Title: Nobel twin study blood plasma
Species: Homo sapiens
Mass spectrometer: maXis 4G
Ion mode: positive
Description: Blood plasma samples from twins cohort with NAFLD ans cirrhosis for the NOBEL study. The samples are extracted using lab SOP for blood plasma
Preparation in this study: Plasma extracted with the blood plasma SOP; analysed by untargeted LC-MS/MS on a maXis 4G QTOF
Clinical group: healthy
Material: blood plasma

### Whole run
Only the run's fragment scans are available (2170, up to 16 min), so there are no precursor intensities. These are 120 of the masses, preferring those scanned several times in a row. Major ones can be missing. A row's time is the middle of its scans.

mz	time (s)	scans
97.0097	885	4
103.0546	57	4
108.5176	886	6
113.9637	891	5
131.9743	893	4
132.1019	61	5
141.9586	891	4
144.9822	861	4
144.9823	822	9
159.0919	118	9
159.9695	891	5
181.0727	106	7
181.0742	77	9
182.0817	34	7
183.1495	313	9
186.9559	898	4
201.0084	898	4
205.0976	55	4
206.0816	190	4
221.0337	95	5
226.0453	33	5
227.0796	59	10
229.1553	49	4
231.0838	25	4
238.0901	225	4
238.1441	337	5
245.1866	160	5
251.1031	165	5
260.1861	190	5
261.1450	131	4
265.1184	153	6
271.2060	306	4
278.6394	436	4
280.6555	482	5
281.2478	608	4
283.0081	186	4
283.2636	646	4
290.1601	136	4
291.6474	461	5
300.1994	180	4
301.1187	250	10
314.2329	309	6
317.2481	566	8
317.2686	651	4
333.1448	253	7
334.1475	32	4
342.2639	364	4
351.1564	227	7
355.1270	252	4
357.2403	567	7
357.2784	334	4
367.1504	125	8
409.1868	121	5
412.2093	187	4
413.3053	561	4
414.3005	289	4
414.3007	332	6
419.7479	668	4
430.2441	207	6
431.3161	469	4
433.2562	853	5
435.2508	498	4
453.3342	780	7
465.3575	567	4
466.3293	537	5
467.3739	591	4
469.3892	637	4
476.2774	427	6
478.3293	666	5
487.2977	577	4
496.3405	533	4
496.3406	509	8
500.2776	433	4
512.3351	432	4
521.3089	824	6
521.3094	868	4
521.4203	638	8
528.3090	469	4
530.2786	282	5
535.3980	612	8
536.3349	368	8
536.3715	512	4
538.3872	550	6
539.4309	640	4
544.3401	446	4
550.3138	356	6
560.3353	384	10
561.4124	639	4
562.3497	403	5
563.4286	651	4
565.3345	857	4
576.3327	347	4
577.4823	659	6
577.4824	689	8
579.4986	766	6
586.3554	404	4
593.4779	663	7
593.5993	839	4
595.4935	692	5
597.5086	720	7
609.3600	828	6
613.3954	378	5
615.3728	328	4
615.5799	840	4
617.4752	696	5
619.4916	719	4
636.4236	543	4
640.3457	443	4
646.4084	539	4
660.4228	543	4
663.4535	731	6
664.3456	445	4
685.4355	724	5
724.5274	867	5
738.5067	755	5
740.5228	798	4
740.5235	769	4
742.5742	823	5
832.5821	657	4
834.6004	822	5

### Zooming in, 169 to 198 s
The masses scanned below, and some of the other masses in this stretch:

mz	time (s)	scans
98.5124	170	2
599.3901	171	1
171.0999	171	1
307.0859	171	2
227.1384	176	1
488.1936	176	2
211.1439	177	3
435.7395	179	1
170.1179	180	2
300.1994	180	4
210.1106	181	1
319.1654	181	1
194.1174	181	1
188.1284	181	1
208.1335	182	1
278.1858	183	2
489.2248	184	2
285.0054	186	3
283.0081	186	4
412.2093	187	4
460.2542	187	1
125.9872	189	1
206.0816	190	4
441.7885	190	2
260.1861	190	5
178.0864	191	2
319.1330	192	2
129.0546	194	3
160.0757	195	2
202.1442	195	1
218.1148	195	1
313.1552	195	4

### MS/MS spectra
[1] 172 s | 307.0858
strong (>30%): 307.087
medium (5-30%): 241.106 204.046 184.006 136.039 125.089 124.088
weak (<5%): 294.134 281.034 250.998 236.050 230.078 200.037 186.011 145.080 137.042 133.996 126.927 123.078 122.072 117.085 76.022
C13H15N4O3S+; most likely C13H14N4O3S as [M+H]+. No structure assigned.
Annotated peaks: 307.087 C13H15N4O3S+ (precursor); 204.046 C9H8N4S+•; 200.037 C8H10NO3S+; 184.006 C7H6NO3S+; 137.042 C8H9S+; 136.039 C7H6NO2+; 123.078 C6H9N3+•; 122.072 C6H8N3+; 76.022 C2H6NS+
Possible structures for C13H14N4O3S [M+H]+ (probability): 0.21 formylsulfamethin, Cc1cc(NS(=O)(=O)c2ccc(NC=O)cc2)nc(C)n1; 0.05 C=Nc1ccc(S(=O)(=O)Nc2nc(C)cc(C)n2)cc1O (in silico); 0.04 C=Nc1ccc(S(=O)(=O)Nc2nc(C)cc(C)n2)c(O)c1 (in silico); 0.03 Cc1cc(C)nc(NS(=O)(=O)c2ccc(NC=O)cc2)n1; 0.67 not listed

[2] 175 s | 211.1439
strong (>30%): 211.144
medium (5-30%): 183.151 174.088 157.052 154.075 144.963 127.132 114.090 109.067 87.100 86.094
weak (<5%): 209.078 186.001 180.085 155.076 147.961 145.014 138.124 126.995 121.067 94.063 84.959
Ion formula probably C11H19N2O2+.

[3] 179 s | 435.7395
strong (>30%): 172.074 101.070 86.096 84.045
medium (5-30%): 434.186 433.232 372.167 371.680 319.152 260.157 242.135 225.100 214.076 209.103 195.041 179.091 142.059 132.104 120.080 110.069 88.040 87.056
By mass alone: 101.070 C4H9N2O+, 88.040 C3H6NO2+, 87.056 C3H7N2O+, 86.096 C5H12N+, 84.045 C4H6NO+. Possible markers: 86.096 (leucine or isoleucine immonium), 84.045 (glutamate or glutamine fragment).

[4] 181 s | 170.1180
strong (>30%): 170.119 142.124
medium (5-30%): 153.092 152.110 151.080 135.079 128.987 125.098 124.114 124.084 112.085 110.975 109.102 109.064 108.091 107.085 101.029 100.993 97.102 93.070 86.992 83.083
Ion formula C9H16NO2+; adduct and structure open.

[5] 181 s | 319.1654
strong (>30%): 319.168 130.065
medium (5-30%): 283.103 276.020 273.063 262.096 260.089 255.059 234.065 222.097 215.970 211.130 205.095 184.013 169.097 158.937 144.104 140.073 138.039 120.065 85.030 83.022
By mass alone: 169.097 C8H13N2O2+, 130.065 C9H8N+, 120.065 C4H10NO3+. Possible markers: 130.065 (indole methylene).

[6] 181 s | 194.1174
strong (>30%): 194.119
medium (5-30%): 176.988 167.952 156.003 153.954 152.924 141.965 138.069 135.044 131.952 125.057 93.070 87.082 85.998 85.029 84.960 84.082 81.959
Neutral losses: C3H9N to 135.044. By mass alone: 93.070 C7H9+.

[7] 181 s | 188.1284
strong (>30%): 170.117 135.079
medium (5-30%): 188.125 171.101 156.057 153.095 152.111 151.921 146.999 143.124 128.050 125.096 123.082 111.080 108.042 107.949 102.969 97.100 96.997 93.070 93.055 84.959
C9H18NO3+; most likely C9H17NO3 as [M+H]+. No structure assigned.
Annotated peaks: 171.101 C9H15O3+ (loss of NH3); 170.117 C9H16NO2+ (loss of H2O); 125.096 C8H13O+ (loss of CH5NO2); 111.080 C7H11O+ (loss of C2H7NO2); 93.070 C7H9+; 93.055 C3H9O3+ (loss of C6H9N)
Possible structures for C9H17NO3 [M+H]+ (probability): 0.21 8-amino-7-oxononanoic acid, CC(N)C(=O)CCCCCC(=O)O; 0.17 9-amino-9-oxononanoic acid, NC(=O)CCCCCCCC(=O)O; 0.04 9-amino-8-oxononanoic acid, NCC(=O)CCCCCCC(=O)O; 0.58 not listed

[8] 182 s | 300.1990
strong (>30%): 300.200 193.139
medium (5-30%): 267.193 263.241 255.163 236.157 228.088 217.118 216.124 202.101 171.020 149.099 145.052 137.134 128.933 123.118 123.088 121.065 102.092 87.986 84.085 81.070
By mass alone: 102.092 C5H12NO+, 81.070 C6H9+.

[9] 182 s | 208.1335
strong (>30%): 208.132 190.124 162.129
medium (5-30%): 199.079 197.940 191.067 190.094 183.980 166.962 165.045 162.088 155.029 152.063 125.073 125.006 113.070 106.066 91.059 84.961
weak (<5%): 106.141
Ion formula C12H18NO2+; adduct and structure open.

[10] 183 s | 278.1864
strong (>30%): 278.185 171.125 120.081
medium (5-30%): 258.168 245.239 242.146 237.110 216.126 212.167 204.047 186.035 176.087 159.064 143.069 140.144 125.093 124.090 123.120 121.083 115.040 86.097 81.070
Ion formula probably C15H24N3O2+.
Annotated peaks: 278.185 C15H24N3O2+ (precursor); 216.126 C13H16N2O+•; 140.144 C9H18N+; 120.081 C8H10N+; 86.097 C5H12N+; 81.070 C6H9+

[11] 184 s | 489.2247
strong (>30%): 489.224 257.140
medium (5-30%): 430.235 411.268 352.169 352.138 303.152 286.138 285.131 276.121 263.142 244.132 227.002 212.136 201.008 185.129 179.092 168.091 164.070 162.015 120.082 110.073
Ion formula probably C26H29N6O4+.
Annotated peaks: 489.224 C26H29N6O4+ (precursor); 286.138 C10H18N6O4+•; 285.131 C10H17N6O4+; 276.121 C13H16N4O3+•; 263.142 C17H17N3+•; 257.140 C14H17N4O+; 212.136 C5H18N5O4+; 185.129 C9H17N2O2+; 179.092 C8H11N4O+; 164.070 C9H10NO2+
Possible structures for C26H28N6O4 [M+H]+ (probability): 0.35 NC(Cc1cnc[nH]1)C(=O)NC(Cc1ccccc1)C(=O)NC(Cc1c[nH]c2ccccc12)C(=O)O; 0.19 NC(Cc1ccccc1)C(=O)NC(Cc1cnc[nH]1)C(=O)NC(Cc1c[nH]c2ccccc12)C(=O)O; 0.46 not listed

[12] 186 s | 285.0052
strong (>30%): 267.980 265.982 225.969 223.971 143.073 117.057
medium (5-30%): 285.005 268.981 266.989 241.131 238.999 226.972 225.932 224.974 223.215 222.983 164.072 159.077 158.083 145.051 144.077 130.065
Neutral losses: CH2O2 to 238.999.

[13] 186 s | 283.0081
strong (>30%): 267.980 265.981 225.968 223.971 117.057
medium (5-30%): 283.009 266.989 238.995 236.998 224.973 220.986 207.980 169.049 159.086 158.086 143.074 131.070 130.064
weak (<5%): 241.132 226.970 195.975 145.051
C11H12BrN2O2+; most likely C11H11BrN2O2 as [M+H]+. No structure assigned.
Annotated peaks: 283.009 C11H12BrN2O2+ (precursor); 266.989 C11H10BrNO2+•; 265.981 C11H9BrNO2+ (loss of NH3); 223.971 C9H7BrNO+ (loss of C2H5NO); 195.975 C8H7BrN+ (loss of C3H5NO2); 143.074 C10H9N+•; 117.057 C8H7N+•
Possible structures for C11H11BrN2O2 [M+H]+ (probability): 0.28 2-amino-3-(6-bromo-1H-indol-3-yl)propanoic acid, NC(Cc1c[nH]c2cc(Br)ccc12)C(=O)O; 0.23 5-Bromo-tryptophan, NC(Cc1c[nH]c2ccc(Br)cc12)C(=O)O; 0.49 not listed

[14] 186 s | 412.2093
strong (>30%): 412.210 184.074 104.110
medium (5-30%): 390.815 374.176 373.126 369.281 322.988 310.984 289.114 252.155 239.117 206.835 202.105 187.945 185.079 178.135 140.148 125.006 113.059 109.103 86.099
Ion formula probably C17H35NO8P+. A better scan would help confirm this.

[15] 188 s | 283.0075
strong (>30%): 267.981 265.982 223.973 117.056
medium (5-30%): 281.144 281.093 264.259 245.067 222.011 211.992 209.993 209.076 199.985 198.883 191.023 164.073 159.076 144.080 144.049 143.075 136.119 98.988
Ion formula probably C11H12BrN2O2+. Some main peaks are unassigned, so the spectrum may be mixed.

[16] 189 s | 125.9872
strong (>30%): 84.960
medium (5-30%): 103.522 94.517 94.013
Ion formula probably C3H6Cl2N+. A better scan would help confirm this.
Annotated peaks: 84.960 CH3Cl2+ (loss of C2H3N)

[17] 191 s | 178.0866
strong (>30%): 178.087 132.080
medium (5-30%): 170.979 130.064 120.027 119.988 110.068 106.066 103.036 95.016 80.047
C10H12NO2+; most likely C10H11NO2 as [M+H]+. No structure assigned.
Annotated peaks: 178.087 C10H12NO2+ (precursor); 132.080 C9H10N+ (loss of CH2O2); 130.064 C9H8N+ (loss of CH4O2); 106.066 C7H8N+ (loss of C3H4O2)
Possible structures for C10H11NO2 [M+H]+ (probability): 0.11 1,2,3,4-Tetrahydroisoquinoline-3-carboxylic acid, O=C(O)C1Cc2ccccc2CN1; 0.03 7-methyl-5,6-dihydrocyclopenta[b]pyridine-7-carboxylic acid, CC1(C(=O)O)CCc2cccnc21; 0.86 not listed

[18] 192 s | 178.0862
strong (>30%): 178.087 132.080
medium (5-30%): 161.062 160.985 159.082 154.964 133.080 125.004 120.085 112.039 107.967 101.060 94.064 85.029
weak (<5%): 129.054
C10H12NO2+; most likely C10H11NO2 as [M+H]+. No structure assigned.
Annotated peaks: 178.087 C10H12NO2+ (precursor); 132.080 C9H10N+ (loss of CH2O2); 112.039 C5H6NO2+ (loss of C5H6); 101.060 C5H9O2+ (loss of C5H3N); 85.029 C4H5O2+ (loss of C6H7N)

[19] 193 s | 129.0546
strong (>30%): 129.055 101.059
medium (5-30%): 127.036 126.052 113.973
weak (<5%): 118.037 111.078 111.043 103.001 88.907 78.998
C6H9O3+; most likely C6H8O3 as [M+H]+. No structure assigned. A better scan would help confirm this.
Annotated peaks: 129.055 C6H9O3+ (precursor); 101.059 C5H9O2+ (loss of CO)

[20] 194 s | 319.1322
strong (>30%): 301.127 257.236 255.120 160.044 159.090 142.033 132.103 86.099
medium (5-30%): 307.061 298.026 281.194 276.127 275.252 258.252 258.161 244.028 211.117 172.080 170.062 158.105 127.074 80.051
Neutral losses: HNCO to 276.127.

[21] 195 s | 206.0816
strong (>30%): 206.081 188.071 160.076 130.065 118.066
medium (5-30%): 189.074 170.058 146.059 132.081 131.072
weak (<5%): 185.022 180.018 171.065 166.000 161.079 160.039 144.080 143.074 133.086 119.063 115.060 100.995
Ion formula C11H12NO3+; adduct and structure open.
Annotated peaks: 206.081 C11H12NO3+ (precursor); 188.071 C11H10NO2+ (loss of H2O); 160.076 C10H10NO+ (loss of CH2O2); 160.039 C9H6NO2+ (loss of C2H6O); 146.059 C9H8NO+ (loss of C2H4O2); 144.080 C10H10N+ (loss of CH2O3); 132.081 C9H10N+ (loss of C2H2O3); 130.065 C9H8N+ (loss of C2H4O3); 118.066 C8H8N+ (loss of C3H4O3)

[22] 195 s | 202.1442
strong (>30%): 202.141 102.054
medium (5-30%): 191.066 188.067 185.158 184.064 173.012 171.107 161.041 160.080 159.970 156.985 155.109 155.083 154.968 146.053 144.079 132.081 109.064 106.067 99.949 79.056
By mass alone: 102.054 C4H8NO2+.

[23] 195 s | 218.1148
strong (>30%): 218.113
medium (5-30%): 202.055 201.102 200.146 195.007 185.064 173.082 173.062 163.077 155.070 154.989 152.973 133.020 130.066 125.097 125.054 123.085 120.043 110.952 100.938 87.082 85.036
Unassigned.

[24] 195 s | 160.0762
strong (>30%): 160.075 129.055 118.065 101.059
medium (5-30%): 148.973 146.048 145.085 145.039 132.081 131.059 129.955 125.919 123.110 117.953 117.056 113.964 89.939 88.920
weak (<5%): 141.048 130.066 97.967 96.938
Ion formula probably C10H10NO+. May be an in-source fragment. Some main peaks are unassigned, so the spectrum may be mixed.

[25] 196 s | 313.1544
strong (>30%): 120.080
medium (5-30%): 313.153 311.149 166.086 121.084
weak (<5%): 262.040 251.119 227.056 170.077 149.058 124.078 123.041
Tentatively Phe-Phe, NC(Cc1ccccc1)C(=O)NC(Cc1ccccc1)C(=O)O or a related isomer (C18H20N2O3, [M+H]+).
Annotated peaks: 313.153 C18H21N2O3+ (precursor); 166.086 C9H12NO2+; 120.080 C8H10N+

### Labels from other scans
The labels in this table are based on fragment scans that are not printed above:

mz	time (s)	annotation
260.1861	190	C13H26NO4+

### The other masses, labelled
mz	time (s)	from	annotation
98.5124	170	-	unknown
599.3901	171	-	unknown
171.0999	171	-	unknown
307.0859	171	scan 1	probably C13H14N4O3S [M+H]+
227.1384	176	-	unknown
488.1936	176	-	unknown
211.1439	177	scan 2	tentatively C11H19N2O2+
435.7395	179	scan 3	unknown
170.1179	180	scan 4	probably C9H16NO2+
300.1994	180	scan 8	unknown
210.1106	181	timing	probably [M+Na]+ of the molecule that gives 188.1284 (C9H17NO3)
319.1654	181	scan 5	unknown
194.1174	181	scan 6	unknown
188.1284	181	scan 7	probably C9H17NO3 [M+H]+
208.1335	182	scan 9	probably C12H18NO2+
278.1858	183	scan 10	tentatively C15H24N3O2+
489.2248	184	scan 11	tentatively C26H29N6O4+
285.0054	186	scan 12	unknown
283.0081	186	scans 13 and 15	probably C11H11BrN2O2 [M+H]+
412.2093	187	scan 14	tentatively C17H35NO8P+
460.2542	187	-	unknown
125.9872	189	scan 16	tentatively C3H6Cl2N+
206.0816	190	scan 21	C11H12NO3+
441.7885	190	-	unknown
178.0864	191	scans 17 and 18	probably C10H11NO2 [M+H]+
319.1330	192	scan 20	unknown
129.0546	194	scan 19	probably C6H8O3 [M+H]+
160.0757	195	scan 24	tentatively C10H10NO+ (the spectrum may be mixed)
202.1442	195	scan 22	unknown
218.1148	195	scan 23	unknown
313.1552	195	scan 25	tentatively Phe-Phe or an isomer, C18H20N2O3 [M+H]+

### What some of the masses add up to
- At 181 s, 2 masses probably come from one molecule, C9H17NO3: 188.1284 [M+H]+ and 210.1106 [M+Na]+.